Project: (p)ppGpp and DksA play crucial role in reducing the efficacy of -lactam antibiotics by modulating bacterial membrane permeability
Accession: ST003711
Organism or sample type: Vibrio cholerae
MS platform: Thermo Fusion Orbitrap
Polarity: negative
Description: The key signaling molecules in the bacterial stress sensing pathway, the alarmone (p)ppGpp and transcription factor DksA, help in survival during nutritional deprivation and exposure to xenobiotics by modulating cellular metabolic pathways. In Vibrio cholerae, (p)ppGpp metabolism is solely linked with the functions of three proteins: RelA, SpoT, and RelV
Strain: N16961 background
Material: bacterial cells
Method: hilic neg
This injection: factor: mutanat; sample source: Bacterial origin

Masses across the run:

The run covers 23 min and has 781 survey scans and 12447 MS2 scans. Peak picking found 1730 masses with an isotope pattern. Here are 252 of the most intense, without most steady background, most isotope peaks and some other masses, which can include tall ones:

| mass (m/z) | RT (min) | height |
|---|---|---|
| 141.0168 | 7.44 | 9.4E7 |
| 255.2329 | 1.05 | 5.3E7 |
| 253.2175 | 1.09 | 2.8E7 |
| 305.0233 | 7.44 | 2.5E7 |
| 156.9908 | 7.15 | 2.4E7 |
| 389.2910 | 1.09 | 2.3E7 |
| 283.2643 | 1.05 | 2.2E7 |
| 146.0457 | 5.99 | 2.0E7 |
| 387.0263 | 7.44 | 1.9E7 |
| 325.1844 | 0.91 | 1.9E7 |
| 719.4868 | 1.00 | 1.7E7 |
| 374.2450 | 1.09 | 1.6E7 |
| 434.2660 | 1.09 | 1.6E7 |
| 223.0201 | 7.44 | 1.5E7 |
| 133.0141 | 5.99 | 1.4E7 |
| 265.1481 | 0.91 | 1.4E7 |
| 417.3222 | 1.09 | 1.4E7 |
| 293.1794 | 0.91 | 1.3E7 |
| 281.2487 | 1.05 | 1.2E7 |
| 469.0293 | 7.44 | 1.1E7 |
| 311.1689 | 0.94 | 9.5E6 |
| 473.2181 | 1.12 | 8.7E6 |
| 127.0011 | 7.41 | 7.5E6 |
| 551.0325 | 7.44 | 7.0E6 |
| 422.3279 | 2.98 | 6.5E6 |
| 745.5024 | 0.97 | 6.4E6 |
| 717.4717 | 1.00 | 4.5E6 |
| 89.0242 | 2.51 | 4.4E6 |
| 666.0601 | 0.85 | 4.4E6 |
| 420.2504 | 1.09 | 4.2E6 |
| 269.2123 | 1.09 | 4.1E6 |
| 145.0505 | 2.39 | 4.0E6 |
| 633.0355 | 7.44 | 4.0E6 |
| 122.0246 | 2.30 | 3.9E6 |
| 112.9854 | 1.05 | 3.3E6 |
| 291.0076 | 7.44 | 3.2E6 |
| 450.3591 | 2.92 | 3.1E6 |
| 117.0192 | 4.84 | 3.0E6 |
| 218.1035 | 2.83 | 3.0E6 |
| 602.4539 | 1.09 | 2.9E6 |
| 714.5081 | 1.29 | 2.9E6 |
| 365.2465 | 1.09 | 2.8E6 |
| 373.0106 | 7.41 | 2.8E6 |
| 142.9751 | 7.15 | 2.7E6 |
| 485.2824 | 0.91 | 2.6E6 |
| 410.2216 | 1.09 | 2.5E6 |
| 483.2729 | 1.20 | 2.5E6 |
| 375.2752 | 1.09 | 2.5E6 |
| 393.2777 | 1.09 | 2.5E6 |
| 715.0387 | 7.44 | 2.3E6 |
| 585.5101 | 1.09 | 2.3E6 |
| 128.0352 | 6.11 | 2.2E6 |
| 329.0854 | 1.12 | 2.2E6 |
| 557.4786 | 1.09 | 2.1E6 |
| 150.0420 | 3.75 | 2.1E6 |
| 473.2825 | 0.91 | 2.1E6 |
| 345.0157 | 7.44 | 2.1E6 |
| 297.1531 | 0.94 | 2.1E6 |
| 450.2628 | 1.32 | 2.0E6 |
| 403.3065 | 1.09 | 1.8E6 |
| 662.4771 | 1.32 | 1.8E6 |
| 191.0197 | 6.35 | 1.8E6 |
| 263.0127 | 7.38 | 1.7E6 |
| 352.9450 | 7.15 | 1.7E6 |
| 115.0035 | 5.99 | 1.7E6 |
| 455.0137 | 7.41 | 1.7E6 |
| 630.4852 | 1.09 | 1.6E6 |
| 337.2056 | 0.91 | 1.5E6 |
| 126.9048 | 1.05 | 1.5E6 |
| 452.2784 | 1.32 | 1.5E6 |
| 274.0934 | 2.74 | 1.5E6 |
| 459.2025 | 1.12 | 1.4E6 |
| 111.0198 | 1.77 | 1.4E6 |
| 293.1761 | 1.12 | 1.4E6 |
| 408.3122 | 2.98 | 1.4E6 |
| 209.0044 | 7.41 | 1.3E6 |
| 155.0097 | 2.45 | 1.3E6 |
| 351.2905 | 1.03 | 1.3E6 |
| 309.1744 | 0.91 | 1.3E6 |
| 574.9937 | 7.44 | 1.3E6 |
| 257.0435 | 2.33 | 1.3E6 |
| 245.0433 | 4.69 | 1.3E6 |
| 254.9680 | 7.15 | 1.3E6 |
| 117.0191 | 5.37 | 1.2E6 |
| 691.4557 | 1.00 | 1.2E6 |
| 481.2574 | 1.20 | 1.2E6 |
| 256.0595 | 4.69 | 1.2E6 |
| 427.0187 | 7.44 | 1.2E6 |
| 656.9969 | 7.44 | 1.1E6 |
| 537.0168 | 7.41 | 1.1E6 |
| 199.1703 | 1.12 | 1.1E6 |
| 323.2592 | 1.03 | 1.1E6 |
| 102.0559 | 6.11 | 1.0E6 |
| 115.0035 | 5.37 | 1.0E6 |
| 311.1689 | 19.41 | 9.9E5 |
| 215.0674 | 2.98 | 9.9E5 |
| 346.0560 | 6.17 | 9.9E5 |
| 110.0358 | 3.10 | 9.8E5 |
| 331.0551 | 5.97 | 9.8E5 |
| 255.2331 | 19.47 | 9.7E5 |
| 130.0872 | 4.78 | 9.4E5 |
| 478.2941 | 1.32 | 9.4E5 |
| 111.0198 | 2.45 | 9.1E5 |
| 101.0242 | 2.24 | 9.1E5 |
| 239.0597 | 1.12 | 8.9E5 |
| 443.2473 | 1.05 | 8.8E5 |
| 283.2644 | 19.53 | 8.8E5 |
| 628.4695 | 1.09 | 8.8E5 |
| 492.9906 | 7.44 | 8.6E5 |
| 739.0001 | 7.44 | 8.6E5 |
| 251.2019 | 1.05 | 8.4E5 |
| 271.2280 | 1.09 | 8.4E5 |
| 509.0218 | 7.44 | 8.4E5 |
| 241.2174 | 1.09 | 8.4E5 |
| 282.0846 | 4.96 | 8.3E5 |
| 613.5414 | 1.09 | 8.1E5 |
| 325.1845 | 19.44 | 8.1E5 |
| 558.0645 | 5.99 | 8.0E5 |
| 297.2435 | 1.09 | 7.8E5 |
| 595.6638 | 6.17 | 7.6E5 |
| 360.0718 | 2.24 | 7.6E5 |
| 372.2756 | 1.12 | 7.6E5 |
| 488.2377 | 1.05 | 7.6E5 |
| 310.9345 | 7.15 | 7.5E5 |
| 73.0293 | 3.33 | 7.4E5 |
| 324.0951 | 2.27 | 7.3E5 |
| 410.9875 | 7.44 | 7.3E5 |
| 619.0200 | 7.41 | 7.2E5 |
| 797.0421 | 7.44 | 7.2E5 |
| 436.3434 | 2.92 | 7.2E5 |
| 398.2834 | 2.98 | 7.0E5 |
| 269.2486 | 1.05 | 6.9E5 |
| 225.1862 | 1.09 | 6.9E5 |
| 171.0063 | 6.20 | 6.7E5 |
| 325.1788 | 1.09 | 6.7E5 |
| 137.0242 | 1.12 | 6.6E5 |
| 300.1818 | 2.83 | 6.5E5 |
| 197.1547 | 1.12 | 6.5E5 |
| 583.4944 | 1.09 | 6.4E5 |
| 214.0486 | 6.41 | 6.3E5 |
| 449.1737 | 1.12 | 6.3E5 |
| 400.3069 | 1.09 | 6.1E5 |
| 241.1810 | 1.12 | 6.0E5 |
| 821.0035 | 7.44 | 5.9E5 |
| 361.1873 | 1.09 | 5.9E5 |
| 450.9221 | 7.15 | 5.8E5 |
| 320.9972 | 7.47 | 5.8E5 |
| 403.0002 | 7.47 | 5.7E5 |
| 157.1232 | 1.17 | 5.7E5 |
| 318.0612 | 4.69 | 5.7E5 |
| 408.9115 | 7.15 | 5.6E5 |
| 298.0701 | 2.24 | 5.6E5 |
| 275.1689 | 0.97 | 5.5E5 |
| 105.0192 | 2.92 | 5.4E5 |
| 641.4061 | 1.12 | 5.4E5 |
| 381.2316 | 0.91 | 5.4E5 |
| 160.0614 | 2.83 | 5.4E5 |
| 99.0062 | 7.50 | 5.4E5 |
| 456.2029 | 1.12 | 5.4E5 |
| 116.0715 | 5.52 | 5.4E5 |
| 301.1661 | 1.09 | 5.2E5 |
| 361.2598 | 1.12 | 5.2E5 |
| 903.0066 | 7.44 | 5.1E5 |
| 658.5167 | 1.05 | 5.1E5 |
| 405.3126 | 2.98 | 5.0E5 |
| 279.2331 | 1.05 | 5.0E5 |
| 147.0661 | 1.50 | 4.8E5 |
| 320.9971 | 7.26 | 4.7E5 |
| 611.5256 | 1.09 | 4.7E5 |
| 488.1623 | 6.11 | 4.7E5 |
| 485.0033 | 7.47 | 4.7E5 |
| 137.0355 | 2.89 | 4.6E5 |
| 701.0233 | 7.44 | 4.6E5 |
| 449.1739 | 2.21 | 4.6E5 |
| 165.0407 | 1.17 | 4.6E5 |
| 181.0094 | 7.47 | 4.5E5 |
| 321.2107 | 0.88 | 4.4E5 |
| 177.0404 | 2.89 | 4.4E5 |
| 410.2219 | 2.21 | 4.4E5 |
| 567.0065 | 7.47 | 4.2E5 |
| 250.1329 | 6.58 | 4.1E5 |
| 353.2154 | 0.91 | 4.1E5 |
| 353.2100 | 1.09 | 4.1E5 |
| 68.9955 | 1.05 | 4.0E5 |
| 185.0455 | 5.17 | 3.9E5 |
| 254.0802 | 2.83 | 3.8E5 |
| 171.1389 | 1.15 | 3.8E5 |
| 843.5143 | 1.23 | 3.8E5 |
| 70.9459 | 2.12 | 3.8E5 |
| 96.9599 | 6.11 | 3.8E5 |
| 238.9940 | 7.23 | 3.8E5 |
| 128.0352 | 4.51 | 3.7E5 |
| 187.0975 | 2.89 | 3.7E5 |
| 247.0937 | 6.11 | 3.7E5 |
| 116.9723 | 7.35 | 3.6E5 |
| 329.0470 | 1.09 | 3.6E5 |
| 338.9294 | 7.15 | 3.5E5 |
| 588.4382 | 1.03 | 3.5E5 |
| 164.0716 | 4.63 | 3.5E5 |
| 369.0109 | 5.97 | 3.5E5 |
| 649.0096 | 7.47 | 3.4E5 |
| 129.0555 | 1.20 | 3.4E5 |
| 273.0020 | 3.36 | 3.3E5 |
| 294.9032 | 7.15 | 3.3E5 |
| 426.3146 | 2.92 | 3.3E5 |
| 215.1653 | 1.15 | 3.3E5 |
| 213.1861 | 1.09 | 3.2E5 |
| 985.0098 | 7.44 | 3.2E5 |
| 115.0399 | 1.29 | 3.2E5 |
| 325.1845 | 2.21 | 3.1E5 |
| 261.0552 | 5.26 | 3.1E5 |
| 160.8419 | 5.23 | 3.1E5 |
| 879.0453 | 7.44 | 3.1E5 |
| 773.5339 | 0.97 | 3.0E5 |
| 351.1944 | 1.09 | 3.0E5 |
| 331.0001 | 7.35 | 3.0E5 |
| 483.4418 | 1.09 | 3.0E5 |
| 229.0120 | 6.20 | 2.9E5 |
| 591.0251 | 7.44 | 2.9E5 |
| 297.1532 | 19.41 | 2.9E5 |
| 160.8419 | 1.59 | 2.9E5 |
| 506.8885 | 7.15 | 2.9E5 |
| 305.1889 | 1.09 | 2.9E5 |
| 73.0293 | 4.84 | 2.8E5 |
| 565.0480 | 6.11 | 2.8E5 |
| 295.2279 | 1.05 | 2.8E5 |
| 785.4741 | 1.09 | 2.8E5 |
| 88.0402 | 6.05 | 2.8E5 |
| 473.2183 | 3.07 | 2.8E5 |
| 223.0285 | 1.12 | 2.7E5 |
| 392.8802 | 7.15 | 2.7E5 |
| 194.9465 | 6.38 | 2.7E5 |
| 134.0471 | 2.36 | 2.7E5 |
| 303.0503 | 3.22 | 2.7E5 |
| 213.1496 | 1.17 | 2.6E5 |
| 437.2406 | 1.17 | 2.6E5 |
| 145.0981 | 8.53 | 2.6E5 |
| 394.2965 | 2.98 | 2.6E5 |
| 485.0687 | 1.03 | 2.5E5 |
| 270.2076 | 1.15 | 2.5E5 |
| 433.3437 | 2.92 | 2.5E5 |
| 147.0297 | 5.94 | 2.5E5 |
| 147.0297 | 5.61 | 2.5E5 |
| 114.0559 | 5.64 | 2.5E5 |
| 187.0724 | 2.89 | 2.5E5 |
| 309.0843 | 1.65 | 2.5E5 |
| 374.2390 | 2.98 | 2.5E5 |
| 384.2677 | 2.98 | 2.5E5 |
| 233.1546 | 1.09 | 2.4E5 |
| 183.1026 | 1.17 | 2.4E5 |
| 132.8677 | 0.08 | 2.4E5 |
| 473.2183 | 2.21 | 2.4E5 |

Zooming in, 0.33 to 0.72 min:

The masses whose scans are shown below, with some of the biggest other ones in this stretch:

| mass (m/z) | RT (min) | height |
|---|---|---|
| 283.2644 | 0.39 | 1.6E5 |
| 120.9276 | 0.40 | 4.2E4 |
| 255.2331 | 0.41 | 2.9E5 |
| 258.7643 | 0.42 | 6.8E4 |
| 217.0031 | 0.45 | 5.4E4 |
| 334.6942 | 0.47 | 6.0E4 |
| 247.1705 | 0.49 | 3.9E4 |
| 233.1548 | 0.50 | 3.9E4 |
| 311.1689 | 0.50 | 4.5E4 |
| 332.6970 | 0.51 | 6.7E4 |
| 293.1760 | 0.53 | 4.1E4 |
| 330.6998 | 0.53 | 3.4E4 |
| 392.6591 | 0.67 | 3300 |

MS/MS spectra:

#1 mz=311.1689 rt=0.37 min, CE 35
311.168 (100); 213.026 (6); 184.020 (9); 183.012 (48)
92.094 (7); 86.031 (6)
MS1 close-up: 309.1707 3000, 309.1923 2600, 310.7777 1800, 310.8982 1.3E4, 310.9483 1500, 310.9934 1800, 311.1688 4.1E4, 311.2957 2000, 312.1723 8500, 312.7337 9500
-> C17H27O3S-; most likely C17H28O3S as [M-H]-. No structure assigned. Confidence 0.93. Likely class: Benzene and substituted derivatives. A better scan would help confirm this.
Peaks:
- 311.168 = C17H27O3S- (precursor)
- 184.020 = C8H8O3S-•
- 183.012 = C8H7O3S-
Candidates for C17H28O3S [M-H]-, with the chance of each:
- 4-undecan-3-ylbenzenesulfonic acid, CCCCCCCCC(CC)c1ccc(S(=O)(=O)O)cc1: 12%
- 4-undecan-6-ylbenzenesulfonic acid, CCCCCC(CCCCC)c1ccc(S(=O)(=O)O)cc1: 10%
- C11-LAS, CCCCCCC(CCCC)c1ccc(S(=O)(=O)O)cc1: 6%
- 4-undecan-2-ylbenzenesulfonic acid, CCCCCCCCCC(C)c1ccc(S(=O)(=O)O)cc1: 6%
- other: 66%

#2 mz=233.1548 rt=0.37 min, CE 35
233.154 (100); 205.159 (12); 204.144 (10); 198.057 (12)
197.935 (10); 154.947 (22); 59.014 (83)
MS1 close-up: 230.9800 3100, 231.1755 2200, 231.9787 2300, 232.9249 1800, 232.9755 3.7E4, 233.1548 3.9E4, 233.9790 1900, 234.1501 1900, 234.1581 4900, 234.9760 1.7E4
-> C15H21O2-; most likely C15H22O2 as [M-H]-. No structure assigned. Confidence 0.96.
Peaks:
- 233.154 = C15H21O2- (precursor)
- 205.159 = C14H21O-
- 59.014 = C2H3O2-
Candidates for C15H22O2 [M-H]-, with the chance of each:
- Cinnamolide, CC1(C)CCCC2(C)C3COC(=O)C3=CCC12: 5%
- Marasmene, CC1(C)CCCC23COC4OCC(=CCC12)C43: 5%
- Antrocin, C=C1CCC2C(C)(C)CCCC23C(=O)OCC13: 4%
- Prehelminthosporolactone, C=C1C2C(=O)OCC3C2C(C(C)C)CCC13C: 3%
- other: 83%

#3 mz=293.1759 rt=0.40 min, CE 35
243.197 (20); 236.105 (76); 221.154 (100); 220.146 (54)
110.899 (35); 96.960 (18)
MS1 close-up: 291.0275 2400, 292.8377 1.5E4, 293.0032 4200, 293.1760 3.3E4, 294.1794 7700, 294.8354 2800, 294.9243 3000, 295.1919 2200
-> Composition C17H25O4-; not identified further. Confidence 1.00.
Peaks:
- 236.105 = C13H16O4-•
- 221.154 = C14H21O2-
- 220.146 = C14H20O2-•

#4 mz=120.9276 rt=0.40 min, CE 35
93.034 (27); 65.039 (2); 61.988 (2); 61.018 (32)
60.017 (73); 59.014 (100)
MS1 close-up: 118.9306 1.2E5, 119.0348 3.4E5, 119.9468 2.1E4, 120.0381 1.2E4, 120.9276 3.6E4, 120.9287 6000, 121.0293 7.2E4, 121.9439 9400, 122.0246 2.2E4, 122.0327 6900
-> Formula: undetermined. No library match. The spectrum may be mixed.

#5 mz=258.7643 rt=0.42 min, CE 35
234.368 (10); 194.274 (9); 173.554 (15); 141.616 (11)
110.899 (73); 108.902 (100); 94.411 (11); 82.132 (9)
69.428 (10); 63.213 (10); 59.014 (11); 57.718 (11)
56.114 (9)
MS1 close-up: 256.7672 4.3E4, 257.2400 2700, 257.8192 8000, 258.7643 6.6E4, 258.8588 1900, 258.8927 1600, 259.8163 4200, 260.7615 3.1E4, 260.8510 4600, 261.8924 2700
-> Likely inorganic or metal-containing ion. Confidence 0.80.

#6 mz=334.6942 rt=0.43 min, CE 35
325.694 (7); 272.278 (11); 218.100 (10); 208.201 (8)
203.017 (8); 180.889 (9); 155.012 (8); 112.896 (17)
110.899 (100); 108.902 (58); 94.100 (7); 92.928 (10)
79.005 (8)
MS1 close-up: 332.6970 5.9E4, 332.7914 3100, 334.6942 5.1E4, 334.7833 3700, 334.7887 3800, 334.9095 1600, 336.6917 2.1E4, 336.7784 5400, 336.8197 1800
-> Likely inorganic or metal-containing ion. Confidence 0.80.

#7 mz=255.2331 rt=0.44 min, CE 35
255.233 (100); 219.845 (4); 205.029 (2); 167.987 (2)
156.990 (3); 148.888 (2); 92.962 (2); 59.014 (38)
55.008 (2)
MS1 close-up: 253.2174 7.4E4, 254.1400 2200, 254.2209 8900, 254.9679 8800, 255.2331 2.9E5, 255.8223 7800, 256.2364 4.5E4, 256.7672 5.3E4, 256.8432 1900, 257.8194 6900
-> Tentatively Palmitic acid, CCCCCCCCCCCCCCCC(=O)O or a related isomer (C16H32O2, [M-H]-). Confidence 0.53.
Peaks:
- 255.233 = C16H31O2- (precursor)
- 59.014 = C2H3O2-
Candidates for C16H32O2 [M-H]-, with the chance of each:
- Palmitic acid, CCCCCCCCCCCCCCCC(=O)O: 27%
- other: 73%

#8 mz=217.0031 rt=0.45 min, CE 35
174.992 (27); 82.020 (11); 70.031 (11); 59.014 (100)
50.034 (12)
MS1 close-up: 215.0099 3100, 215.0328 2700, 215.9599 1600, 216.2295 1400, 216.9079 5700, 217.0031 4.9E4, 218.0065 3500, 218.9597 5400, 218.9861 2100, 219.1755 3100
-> Neutral losses: C2H2O to 174.992. Formula: undetermined. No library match.

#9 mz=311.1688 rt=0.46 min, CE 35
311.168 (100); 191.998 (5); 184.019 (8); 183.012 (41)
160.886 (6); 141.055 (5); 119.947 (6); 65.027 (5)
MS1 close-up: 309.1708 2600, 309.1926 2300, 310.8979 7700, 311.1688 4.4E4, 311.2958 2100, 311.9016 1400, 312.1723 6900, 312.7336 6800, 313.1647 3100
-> C17H27O3S-; most likely C17H28O3S as [M-H]-. No structure assigned. Confidence 0.76. Likely class: Benzene and substituted derivatives.
Peaks:
- 311.168 = C17H27O3S- (precursor)
- 184.019 = C8H8O3S-•
- 183.012 = C8H7O3S-
- 141.055 = C7H9O3-
Candidates for C17H28O3S [M-H]-, with the chance of each:
- 4-undecylbenzenesulfonic acid, CCCCCCCCCCCc1ccc(S(=O)(=O)O)cc1: 6%
- 4-undecan-3-ylbenzenesulfonic acid, CCCCCCCCC(CC)c1ccc(S(=O)(=O)O)cc1: 4%
- other: 90%

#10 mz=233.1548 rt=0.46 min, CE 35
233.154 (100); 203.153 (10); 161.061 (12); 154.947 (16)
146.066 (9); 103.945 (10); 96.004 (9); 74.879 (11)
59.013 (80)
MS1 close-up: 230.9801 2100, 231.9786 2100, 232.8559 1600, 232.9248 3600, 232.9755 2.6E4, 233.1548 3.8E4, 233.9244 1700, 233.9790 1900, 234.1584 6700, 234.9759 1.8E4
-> Tentative composition C15H21O2-. Confidence 0.88.
Peaks:
- 233.154 = C15H21O2- (precursor)
- 161.061 = C10H9O2-
- 59.013 = C2H3O2-

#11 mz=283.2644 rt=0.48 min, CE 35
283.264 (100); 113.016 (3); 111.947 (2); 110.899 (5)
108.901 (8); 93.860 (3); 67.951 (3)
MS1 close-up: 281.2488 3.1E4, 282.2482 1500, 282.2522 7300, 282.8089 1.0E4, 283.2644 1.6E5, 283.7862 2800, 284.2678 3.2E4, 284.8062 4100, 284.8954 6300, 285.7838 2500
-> Tentative composition C18H35O2-.

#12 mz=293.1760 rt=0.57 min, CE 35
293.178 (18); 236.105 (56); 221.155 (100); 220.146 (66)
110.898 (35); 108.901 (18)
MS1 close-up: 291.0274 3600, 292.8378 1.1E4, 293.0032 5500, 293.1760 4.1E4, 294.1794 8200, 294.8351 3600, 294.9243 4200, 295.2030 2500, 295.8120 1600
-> Composition C17H25O4-; not identified further. Confidence 1.00.
Peaks:
- 293.178 = C17H25O4- (precursor)
- 236.105 = C13H16O4-•
- 221.155 = C14H21O2-
- 220.146 = C14H20O2-•

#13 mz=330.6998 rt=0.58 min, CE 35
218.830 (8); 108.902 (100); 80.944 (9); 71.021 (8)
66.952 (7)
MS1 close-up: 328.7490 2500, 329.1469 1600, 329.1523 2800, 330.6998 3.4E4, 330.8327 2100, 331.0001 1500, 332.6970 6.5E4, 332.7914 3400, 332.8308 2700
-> Likely inorganic or metal-containing ion. Confidence 0.65.

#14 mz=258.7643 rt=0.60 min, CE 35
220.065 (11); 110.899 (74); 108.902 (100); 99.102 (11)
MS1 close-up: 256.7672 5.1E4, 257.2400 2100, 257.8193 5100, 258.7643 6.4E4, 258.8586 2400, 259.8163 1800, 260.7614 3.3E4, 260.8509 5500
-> Likely inorganic or metal-containing ion. Confidence 0.65.

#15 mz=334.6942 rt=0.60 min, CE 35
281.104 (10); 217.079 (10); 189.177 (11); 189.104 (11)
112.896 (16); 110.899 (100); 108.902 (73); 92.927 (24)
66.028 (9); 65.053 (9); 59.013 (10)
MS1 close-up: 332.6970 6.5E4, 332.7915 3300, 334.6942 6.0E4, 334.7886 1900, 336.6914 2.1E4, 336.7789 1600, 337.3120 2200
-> Likely inorganic or metal-containing ion. Confidence 0.80.

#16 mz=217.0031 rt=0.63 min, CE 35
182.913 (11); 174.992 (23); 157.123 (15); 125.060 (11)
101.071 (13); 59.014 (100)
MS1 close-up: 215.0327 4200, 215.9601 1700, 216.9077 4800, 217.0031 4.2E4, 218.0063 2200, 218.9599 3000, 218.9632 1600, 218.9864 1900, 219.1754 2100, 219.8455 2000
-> Neutral losses: C2H2O to 174.992. Formula: undetermined. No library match.

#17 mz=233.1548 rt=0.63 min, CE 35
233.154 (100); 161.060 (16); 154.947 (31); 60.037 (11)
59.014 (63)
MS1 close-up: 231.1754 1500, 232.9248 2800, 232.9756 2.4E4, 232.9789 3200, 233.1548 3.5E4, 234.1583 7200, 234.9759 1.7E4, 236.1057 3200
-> C15H21O2-; most likely C15H22O2 as [M-H]-. No structure assigned. Confidence 0.82.
Peaks:
- 233.154 = C15H21O2- (precursor)
- 161.060 = C10H9O2-
- 59.014 = C2H3O2-

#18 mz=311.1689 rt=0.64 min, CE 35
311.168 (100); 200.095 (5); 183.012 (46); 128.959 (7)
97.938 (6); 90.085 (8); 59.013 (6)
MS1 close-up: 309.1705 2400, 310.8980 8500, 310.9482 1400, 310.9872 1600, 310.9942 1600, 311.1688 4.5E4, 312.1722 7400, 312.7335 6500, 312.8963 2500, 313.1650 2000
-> C17H27O3S-; most likely C17H28O3S as [M-H]-. No structure assigned. A better scan would help confirm this. Confidence 0.79.
Peaks:
- 311.168 = C17H27O3S- (precursor)
- 183.012 = C8H7O3S-
- 59.013 = C2H3O2-
Candidates for C17H28O3S [M-H]-, with the chance of each:
- 4-undecan-3-ylbenzenesulfonic acid, CCCCCCCCC(CC)c1ccc(S(=O)(=O)O)cc1: 15%
- 4-undecylbenzenesulfonic acid, CCCCCCCCCCCc1ccc(S(=O)(=O)O)cc1: 7%
- C11-LAS, CCCCCCC(CCCC)c1ccc(S(=O)(=O)O)cc1: 4%
- 4-undecan-2-ylbenzenesulfonic acid, CCCCCCCCCC(C)c1ccc(S(=O)(=O)O)cc1: 3%
- other: 71%

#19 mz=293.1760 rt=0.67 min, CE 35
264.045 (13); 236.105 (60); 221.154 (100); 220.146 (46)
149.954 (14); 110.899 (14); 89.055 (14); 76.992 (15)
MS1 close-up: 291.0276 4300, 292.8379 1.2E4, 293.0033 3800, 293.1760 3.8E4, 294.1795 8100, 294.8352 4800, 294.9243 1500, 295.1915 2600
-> Composition C17H25O4-; not identified further. Confidence 1.00.
Peaks:
- 236.105 = C13H16O4-•
- 221.154 = C14H21O2-
- 220.146 = C14H20O2-•

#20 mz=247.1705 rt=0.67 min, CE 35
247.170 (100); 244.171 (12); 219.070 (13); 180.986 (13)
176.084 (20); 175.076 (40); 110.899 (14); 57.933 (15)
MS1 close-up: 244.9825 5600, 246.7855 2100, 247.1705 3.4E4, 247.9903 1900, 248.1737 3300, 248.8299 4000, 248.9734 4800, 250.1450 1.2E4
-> Composition C16H23O2-; not identified further. A better scan would help confirm this.

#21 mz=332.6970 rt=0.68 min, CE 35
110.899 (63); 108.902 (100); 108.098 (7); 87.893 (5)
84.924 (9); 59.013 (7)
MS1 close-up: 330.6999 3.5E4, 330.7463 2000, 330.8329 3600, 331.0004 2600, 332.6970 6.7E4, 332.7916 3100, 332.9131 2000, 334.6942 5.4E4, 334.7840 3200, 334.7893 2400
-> Likely inorganic or metal-containing ion. A better scan would help confirm this. Confidence 0.78.

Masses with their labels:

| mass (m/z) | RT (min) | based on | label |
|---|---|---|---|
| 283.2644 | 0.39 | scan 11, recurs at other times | tentatively C18H35O2- (perhaps background, or a peak's tail) |
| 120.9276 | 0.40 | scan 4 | unassigned |
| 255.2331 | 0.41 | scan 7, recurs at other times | tentatively Palmitic acid or an isomer, C16H32O2 [M-H]- (perhaps background, or a peak's tail) |
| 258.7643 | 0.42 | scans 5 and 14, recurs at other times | probably an inorganic or metal-containing ion (perhaps background, or a peak's tail) |
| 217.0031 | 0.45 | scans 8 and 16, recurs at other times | unassigned (perhaps background, or a peak's tail) |
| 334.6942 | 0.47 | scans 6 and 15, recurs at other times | probably an inorganic or metal-containing ion (perhaps background, or a peak's tail) |
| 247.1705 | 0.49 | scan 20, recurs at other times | probably C16H23O2- (perhaps background, or a peak's tail) |
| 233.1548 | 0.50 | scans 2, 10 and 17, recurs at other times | probably C15H22O2 [M-H]- (perhaps background, or a peak's tail) |
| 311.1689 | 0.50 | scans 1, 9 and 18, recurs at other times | probably C17H28O3S [M-H]- (perhaps background, or a peak's tail) |
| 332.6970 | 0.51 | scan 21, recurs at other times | probably an inorganic or metal-containing ion (perhaps background, or a peak's tail) |
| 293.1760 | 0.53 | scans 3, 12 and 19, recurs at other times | C17H25O4- (perhaps background, or a peak's tail) |
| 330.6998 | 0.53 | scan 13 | probably an inorganic or metal-containing ion |
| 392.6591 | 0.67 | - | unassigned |